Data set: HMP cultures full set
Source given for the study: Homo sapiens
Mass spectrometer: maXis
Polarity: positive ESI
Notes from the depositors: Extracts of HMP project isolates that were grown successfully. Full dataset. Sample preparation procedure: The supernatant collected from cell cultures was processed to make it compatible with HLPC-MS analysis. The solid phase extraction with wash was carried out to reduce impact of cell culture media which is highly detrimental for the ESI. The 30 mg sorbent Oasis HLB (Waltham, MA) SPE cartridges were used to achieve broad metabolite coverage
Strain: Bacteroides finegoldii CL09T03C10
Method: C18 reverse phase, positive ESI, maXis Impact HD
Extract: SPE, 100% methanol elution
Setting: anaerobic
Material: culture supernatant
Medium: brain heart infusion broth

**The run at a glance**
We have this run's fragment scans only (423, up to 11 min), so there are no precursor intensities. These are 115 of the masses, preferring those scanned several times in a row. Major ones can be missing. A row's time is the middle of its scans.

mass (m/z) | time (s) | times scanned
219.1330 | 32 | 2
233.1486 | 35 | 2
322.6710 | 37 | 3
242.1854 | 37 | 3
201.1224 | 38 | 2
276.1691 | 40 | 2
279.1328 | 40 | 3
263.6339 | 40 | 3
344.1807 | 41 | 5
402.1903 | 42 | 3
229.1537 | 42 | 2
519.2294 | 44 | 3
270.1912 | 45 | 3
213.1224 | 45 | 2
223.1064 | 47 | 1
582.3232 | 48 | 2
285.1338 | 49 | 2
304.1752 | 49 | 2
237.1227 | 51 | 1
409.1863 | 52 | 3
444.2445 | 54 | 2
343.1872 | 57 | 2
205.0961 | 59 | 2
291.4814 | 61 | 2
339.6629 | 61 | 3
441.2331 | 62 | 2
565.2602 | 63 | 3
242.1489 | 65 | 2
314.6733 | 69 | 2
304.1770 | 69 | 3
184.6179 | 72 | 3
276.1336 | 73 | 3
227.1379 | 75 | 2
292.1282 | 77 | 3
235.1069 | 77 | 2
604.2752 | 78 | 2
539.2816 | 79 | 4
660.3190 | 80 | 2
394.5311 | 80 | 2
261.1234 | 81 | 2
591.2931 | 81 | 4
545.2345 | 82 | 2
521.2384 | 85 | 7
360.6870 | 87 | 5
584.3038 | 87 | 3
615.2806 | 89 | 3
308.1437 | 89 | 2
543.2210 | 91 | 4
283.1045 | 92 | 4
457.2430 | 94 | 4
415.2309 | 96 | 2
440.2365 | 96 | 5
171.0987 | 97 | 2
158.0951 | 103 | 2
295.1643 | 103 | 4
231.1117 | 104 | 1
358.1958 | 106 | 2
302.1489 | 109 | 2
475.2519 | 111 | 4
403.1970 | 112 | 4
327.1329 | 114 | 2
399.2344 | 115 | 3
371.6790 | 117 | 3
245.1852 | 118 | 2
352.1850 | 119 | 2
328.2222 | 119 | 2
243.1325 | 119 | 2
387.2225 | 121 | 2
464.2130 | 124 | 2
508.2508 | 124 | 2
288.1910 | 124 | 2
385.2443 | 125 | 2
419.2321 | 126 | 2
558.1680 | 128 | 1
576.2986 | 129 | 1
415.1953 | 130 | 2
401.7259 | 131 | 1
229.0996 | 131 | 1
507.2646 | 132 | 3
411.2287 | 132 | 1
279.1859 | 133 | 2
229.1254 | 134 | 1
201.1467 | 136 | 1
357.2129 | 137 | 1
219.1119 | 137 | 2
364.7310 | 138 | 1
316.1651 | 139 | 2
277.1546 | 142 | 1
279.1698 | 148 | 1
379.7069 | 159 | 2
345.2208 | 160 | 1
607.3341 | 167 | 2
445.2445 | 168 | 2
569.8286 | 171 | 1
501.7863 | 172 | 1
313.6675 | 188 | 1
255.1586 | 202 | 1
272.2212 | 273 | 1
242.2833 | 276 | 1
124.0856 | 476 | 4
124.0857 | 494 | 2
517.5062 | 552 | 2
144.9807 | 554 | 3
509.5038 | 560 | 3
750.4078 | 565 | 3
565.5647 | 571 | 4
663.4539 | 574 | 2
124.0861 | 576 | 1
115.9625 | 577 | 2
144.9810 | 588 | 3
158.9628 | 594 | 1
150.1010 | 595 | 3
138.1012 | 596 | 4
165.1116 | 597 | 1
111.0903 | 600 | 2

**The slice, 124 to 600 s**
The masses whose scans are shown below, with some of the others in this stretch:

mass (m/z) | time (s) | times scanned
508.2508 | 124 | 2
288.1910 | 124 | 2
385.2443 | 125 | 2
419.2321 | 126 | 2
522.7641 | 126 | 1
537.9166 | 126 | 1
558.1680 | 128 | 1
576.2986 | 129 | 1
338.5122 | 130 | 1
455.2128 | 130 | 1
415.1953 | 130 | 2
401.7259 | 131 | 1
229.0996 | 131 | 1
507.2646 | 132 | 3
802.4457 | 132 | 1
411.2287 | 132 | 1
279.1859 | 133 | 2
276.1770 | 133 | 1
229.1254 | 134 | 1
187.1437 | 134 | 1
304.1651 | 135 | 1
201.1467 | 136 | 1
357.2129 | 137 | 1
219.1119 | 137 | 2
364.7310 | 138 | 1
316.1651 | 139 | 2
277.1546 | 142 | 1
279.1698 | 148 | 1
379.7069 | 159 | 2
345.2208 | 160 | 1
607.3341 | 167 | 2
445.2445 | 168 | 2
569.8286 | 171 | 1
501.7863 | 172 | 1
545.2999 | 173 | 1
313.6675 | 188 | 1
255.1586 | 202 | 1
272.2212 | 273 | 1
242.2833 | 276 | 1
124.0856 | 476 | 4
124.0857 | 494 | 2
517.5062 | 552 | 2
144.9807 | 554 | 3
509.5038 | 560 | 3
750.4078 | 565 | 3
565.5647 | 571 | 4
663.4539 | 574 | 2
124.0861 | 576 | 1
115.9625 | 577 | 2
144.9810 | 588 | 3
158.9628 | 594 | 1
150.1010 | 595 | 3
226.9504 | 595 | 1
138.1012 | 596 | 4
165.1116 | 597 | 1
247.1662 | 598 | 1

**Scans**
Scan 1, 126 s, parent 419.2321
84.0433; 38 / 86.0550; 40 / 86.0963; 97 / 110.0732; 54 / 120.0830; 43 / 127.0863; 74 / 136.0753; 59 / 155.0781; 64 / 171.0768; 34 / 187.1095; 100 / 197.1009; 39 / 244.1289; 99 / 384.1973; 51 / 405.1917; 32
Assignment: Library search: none. No confident formula. Fragments with one fitting formula: 136.0753 C8H10NO+, 127.0863 C6H11N2O+, 86.0963 C5H12N+, 84.0433 C4H6NO+.

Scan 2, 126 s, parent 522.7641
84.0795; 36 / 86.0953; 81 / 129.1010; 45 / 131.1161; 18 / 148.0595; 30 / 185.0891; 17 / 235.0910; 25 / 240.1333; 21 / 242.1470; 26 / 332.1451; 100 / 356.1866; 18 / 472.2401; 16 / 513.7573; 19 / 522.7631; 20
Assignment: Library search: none. No confident formula. Fragments with one fitting formula: 86.0953 C5H12N+, 84.0795 C5H10N+.

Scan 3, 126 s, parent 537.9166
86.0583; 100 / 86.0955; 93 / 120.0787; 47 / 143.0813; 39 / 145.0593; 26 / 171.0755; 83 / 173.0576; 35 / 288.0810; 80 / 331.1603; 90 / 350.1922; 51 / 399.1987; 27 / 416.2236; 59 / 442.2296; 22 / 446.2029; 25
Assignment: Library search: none. No confident formula. Fragments with one fitting formula: 145.0593 C5H9N2O3+, 86.0955 C5H12N+, 86.0583 C4H8NO+.

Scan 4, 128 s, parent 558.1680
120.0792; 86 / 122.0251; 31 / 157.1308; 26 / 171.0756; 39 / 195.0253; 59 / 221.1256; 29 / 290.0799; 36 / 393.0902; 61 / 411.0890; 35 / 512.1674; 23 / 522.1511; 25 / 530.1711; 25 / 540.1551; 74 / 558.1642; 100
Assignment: C22H32N5O8S2+; most likely C22H31N5O8S2 as [M+H]+. No structure assigned.
Assigned peaks: 558.1642 precursor; 540.1551 C22H30N5O7S2+ loss of H2O; 530.1711 C21H32N5O7S2+ loss of CO; 221.1256 C12H17N2O2+; 171.0756 C7H11N2O3+; 122.0251 C3H8NO2S+; 120.0792 C8H10N+

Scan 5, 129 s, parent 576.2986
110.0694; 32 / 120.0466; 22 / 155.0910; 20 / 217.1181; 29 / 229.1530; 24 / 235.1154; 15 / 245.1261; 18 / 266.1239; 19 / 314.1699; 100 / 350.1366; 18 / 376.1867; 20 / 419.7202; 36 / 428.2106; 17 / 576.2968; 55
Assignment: Best ion formula, uncertain: C28H42N5O8+. This scan alone may not settle the call.
Assigned peaks: 576.2968 precursor; 428.2106 C18H30N5O7+; 376.1867 C21H28O6+•; 245.1261 C14H17N2O2+; 229.1530 C11H21N2O3+; 217.1181 C9H17N2O4+; 155.0910 C6H11N4O+; 110.0694 C5H8N3+

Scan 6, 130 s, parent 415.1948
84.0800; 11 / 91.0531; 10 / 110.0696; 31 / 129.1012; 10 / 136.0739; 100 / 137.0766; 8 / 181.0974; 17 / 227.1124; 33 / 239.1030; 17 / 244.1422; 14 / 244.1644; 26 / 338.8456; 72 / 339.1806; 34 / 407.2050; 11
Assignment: Best ion formula, uncertain: C21H27N4O5+. This scan alone may not settle the call.
Assigned peaks: 244.1644 C11H22N3O3+; 244.1422 C14H18N3O+; 227.1124 C9H15N4O3+; 136.0739 C8H10NO+; 129.1012 C6H13N2O+; 110.0696 C5H8N3+; 91.0531 C7H7+; 84.0800 C5H10N+

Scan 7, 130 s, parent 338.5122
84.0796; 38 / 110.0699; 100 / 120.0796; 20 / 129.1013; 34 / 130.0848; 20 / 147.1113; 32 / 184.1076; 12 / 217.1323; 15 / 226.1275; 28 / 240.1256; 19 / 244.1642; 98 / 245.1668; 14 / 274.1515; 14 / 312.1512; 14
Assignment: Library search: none. No confident formula. Fragments with one fitting formula: 120.0796 C8H10N+, 84.0796 C5H10N+.

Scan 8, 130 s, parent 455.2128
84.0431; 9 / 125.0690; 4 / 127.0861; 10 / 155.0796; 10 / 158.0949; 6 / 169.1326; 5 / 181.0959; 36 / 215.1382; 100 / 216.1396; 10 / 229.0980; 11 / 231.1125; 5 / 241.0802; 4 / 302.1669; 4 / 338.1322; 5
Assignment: Best ion formula, uncertain: C20H31N4O8+.
Assigned peaks: 338.1322 C15H20N3O6+; 302.1669 C13H24N3O5+; 231.1125 C13H15N2O2+; 229.0980 C18H13+; 215.1382 C10H19N2O3+; 181.0959 C9H13N2O2+; 169.1326 C9H17N2O+; 158.0949 C11H12N+; 155.0796 C7H11N2O2+; 127.0861 C6H11N2O+; 125.0690 C6H9N2O+; 84.0431 C4H6NO+

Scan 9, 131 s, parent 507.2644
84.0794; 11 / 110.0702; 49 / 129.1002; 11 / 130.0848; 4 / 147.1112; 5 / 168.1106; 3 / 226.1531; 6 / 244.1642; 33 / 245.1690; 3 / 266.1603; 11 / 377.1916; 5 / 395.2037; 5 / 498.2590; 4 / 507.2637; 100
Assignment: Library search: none. No confident formula. Fragments with one fitting formula: 147.1112 C6H15N2O2+, 84.0794 C5H10N+.

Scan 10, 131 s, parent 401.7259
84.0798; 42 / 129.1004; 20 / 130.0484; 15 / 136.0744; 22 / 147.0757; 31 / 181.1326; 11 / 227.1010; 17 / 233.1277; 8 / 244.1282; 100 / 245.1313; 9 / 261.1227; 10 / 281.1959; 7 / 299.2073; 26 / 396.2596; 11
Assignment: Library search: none. No confident formula. Fragments with one fitting formula: 130.0484 C5H8NO3+, 84.0798 C5H10N+.

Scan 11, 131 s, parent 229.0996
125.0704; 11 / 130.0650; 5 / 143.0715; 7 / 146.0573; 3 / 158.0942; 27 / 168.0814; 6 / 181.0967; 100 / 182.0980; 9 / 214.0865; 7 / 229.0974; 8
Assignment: [M+H]+ of C10H16N2O2S; a weak lead is cyclo(methionylpropyl), CSCCC1NC(=O)C2CCCN2C1=O or something close to it.
Assigned peaks: 229.0974 precursor; 181.0967 C9H13N2O2+ loss of CH4S; 130.0650 C9H8N+; 125.0704 C6H9N2O+

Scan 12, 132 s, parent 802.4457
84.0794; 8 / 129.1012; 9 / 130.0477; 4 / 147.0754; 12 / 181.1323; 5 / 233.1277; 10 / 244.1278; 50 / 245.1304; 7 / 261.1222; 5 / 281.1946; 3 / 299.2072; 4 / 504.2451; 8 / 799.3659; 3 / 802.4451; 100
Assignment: [M+H]+ of C38H59N9O10; a weak lead is CC(NC(=O)C(N)CCCCN)C(=O)NC(C(=O)N1CCCC1C(=O)NC(Cc1ccc(O)cc1)C(=O)N1CCCC1C(=O)NC(CCC(N)=O)C(=O)O)C(C)C or something close to it. Class: Carboxylic acids and derivatives.
Assigned peaks: 802.4451 precursor; 261.1222 C14H17N2O3+; 233.1277 C13H17N2O2+; 181.1323 C10H17N2O+; 147.0754 C5H11N2O3+; 129.1012 C6H13N2O+; 84.0794 C5H10N+

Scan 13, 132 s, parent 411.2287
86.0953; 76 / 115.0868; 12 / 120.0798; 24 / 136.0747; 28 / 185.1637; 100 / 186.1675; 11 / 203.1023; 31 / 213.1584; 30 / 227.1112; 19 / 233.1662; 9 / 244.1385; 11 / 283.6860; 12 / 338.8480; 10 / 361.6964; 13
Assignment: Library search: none. No confident formula. Fragments with one fitting formula: 120.0798 C8H10N+, 115.0868 C5H11N2O+, 86.0953 C5H12N+.

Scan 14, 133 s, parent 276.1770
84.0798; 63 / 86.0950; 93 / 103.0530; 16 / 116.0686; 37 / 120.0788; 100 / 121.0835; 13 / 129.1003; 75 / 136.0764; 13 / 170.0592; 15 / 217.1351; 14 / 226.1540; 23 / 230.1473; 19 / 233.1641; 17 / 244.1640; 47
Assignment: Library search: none. No confident formula. Fragments with one fitting formula: 116.0686 C5H10NO2+, 103.0530 C8H7+, 86.0950 C5H12N+, 84.0798 C5H10N+.

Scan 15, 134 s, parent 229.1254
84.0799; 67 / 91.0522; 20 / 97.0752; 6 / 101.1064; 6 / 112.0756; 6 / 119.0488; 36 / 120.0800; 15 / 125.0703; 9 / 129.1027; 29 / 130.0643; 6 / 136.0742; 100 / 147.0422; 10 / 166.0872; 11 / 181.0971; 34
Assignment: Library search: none. No confident formula. Fragments with one fitting formula: 101.1064 C5H13N2+.

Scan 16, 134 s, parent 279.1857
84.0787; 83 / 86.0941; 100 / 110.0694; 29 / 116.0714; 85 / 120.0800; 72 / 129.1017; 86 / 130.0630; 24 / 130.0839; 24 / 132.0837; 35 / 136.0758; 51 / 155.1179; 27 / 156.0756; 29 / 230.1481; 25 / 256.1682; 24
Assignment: Best ion formula, uncertain: C19H23N2+. This scan alone may not settle the call. Some main peaks are unassigned, so the spectrum may be mixed.

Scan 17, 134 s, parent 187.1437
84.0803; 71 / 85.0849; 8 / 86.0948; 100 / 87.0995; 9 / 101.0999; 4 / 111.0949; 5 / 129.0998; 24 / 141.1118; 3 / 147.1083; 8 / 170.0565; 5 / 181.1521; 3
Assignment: C9H19N2O2+; most likely C9H18N2O2 as [M+H]+. No structure assigned. This scan alone may not settle the call.
Assigned peaks: 86.0948 C5H12N+; 84.0803 C5H10N+

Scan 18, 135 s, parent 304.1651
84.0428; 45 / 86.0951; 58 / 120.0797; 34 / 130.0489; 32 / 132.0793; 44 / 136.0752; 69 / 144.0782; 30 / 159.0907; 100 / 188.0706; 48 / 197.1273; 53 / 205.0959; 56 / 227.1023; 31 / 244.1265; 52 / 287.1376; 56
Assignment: C16H22N3O3+; most likely C16H21N3O3 as [M+H]+. No structure assigned.
Ranked candidates for C16H21N3O3 [M+H]+: 2-(2-aminopentanoylamino)-3-(1H-indol-3-yl)propanoic acid, CCCC(N)C(=O)NC(Cc1c[nH]c2ccccc12)C(=O)O 0.21; Val-trp, CC(C)C(N)C(=O)NC(Cc1c[nH]c2ccccc12)C(=O)O 0.16; tryptophylvaline, CC(C)C(NC(=O)C(N)Cc1c[nH]c2ccccc12)C(=O)O 0.14; something else 0.49
Assigned peaks: 287.1376 C16H19N2O3+ loss of NH3; 227.1023 C13H13N3O+•; 205.0959 C11H13N2O2+ loss of C5H9NO; 197.1273 C10H17N2O2+; 159.0907 C10H11N2+; 136.0752 C8H10NO+; 132.0793 C9H10N+; 130.0489 C5H8NO3+; 120.0797 C8H10N+; 86.0951 C5H12N+; 84.0428 C4H6NO+

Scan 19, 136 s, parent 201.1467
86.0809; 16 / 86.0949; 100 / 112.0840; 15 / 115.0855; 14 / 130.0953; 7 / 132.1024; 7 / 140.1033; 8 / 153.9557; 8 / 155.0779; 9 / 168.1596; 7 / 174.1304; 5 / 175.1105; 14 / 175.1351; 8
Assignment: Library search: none. No confident formula. Fragments with one fitting formula: 130.0953 C5H12N3O+.

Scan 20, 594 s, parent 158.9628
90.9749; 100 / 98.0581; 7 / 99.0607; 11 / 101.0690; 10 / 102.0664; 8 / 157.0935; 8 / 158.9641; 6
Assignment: Likely salt cluster ion. This scan alone may not settle the call.

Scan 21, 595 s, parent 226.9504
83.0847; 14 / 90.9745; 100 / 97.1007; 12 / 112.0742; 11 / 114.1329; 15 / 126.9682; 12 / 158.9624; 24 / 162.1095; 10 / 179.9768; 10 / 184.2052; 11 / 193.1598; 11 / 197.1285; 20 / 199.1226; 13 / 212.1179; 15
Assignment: Best ion formula, uncertain: C5H7O4S3+. This scan alone may not settle the call. Some main peaks are unassigned, so the spectrum may be mixed.

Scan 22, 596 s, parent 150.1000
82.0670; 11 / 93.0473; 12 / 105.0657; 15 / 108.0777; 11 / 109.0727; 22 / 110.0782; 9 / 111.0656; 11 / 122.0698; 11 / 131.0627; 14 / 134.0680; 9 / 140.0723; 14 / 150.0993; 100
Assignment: Best ion formula, uncertain: C6H13N3Na+.

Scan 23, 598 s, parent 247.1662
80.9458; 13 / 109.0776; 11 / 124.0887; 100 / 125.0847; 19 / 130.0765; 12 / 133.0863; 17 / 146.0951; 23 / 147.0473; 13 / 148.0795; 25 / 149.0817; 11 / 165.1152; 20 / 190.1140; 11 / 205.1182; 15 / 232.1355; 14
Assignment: The ion is C12H19N6+. This scan alone may not settle the call. Some main peaks are unassigned, so the spectrum may be mixed.

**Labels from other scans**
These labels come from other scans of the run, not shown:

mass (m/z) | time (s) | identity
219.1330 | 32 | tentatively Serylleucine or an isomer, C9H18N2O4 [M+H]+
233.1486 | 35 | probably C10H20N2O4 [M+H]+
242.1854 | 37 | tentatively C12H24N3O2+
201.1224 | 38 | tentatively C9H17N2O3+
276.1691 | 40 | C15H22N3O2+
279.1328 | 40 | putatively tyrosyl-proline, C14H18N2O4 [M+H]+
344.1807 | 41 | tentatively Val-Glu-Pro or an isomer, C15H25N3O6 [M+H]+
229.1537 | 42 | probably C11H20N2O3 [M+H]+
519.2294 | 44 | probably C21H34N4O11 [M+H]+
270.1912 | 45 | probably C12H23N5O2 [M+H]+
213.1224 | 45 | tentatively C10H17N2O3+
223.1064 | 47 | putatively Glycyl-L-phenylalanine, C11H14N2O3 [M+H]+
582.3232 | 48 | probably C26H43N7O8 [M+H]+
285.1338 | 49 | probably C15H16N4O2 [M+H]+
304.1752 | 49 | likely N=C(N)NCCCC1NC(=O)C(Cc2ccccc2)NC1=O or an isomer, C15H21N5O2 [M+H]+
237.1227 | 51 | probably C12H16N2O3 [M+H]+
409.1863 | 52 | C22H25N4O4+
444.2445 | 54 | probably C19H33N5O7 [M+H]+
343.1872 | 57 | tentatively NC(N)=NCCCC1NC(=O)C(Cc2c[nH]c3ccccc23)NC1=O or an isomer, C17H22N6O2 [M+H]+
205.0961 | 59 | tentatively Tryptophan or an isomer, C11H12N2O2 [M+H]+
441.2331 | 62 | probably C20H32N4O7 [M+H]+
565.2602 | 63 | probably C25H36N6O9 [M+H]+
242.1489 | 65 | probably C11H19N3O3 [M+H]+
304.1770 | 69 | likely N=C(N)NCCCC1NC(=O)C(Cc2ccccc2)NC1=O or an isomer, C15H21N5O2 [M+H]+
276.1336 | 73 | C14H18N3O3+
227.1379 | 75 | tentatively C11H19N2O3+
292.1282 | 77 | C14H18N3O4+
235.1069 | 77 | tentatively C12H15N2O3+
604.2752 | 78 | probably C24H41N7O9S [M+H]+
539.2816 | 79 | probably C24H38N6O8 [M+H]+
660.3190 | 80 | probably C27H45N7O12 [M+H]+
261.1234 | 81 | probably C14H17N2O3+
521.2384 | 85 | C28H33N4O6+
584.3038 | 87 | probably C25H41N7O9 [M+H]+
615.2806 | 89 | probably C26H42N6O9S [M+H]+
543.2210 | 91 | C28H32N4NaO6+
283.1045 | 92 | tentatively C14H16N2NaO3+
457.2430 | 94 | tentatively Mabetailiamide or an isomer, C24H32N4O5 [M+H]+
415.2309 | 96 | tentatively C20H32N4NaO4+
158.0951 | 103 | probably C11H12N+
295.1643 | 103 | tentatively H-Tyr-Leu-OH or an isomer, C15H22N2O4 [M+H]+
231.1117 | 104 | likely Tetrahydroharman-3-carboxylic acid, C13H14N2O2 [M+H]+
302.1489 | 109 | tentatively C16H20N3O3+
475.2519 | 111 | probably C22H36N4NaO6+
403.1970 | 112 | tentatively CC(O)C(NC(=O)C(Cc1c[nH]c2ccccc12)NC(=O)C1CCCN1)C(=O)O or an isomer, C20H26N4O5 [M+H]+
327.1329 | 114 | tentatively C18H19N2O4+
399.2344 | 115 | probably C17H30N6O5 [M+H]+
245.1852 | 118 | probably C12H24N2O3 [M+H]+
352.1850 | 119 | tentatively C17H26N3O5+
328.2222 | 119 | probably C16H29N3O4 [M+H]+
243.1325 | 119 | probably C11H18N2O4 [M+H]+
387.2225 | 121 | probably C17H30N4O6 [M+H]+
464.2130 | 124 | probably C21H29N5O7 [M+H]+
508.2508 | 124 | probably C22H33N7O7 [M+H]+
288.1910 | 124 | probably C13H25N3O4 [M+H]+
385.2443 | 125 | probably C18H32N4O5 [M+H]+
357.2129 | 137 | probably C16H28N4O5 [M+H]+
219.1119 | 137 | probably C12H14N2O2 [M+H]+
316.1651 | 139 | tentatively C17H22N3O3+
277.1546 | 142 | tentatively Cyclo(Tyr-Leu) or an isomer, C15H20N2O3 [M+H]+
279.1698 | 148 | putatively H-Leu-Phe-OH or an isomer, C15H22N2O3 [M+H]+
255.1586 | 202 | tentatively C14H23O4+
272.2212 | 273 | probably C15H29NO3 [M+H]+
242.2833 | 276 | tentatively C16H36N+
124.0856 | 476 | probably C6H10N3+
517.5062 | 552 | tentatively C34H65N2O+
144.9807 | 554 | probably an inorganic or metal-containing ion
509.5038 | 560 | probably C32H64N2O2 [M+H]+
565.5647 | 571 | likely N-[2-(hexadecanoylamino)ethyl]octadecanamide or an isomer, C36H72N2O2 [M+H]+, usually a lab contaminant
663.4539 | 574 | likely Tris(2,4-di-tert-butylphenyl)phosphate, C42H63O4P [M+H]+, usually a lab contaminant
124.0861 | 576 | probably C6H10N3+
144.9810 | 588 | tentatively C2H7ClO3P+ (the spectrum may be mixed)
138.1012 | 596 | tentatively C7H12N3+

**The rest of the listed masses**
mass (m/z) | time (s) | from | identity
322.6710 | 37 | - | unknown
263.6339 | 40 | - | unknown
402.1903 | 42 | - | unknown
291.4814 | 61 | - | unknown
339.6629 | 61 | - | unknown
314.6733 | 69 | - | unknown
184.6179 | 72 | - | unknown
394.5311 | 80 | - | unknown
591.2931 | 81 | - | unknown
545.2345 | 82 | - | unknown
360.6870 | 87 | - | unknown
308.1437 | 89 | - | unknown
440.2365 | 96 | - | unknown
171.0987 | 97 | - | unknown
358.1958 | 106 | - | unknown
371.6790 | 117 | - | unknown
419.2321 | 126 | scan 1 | unknown
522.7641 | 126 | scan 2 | unknown
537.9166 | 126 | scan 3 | unknown
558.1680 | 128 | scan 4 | probably C22H31N5O8S2 [M+H]+
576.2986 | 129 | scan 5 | tentatively C28H42N5O8+
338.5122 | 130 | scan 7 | unknown
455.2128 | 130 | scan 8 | tentatively C20H31N4O8+
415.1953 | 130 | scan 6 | tentatively C21H27N4O5+
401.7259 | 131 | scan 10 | unknown
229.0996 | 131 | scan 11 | tentatively cyclo(methionylpropyl) or an isomer, C10H16N2O2S [M+H]+
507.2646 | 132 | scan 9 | unknown
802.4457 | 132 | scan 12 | tentatively CC(NC(=O)C(N)CCCCN)C(=O)NC(C(=O)N1CCCC1C(=O)NC(Cc1ccc(O)cc1)C(=O)N1CCCC1C(=O)NC(CCC(N)=O)C(=O)O)C(C)C or an isomer, C38H59N9O10 [M+H]+
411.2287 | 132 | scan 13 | unknown
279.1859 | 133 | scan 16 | tentatively C19H23N2+ (the spectrum may be mixed)
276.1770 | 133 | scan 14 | unknown
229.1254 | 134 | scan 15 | unknown
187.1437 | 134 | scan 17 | probably C9H18N2O2 [M+H]+
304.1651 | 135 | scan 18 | probably C16H21N3O3 [M+H]+
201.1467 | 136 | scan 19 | unknown
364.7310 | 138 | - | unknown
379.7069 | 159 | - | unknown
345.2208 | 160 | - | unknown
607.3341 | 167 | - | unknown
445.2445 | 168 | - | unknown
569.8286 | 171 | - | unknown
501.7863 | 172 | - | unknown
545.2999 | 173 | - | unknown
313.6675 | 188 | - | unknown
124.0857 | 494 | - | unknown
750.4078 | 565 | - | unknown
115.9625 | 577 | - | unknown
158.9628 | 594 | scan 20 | probably a salt cluster ion
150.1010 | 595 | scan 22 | tentatively C6H13N3Na+
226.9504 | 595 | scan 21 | tentatively C5H7O4S3+ (the spectrum may be mixed)
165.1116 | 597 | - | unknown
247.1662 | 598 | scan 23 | probably C12H19N6+ (the spectrum may be mixed)
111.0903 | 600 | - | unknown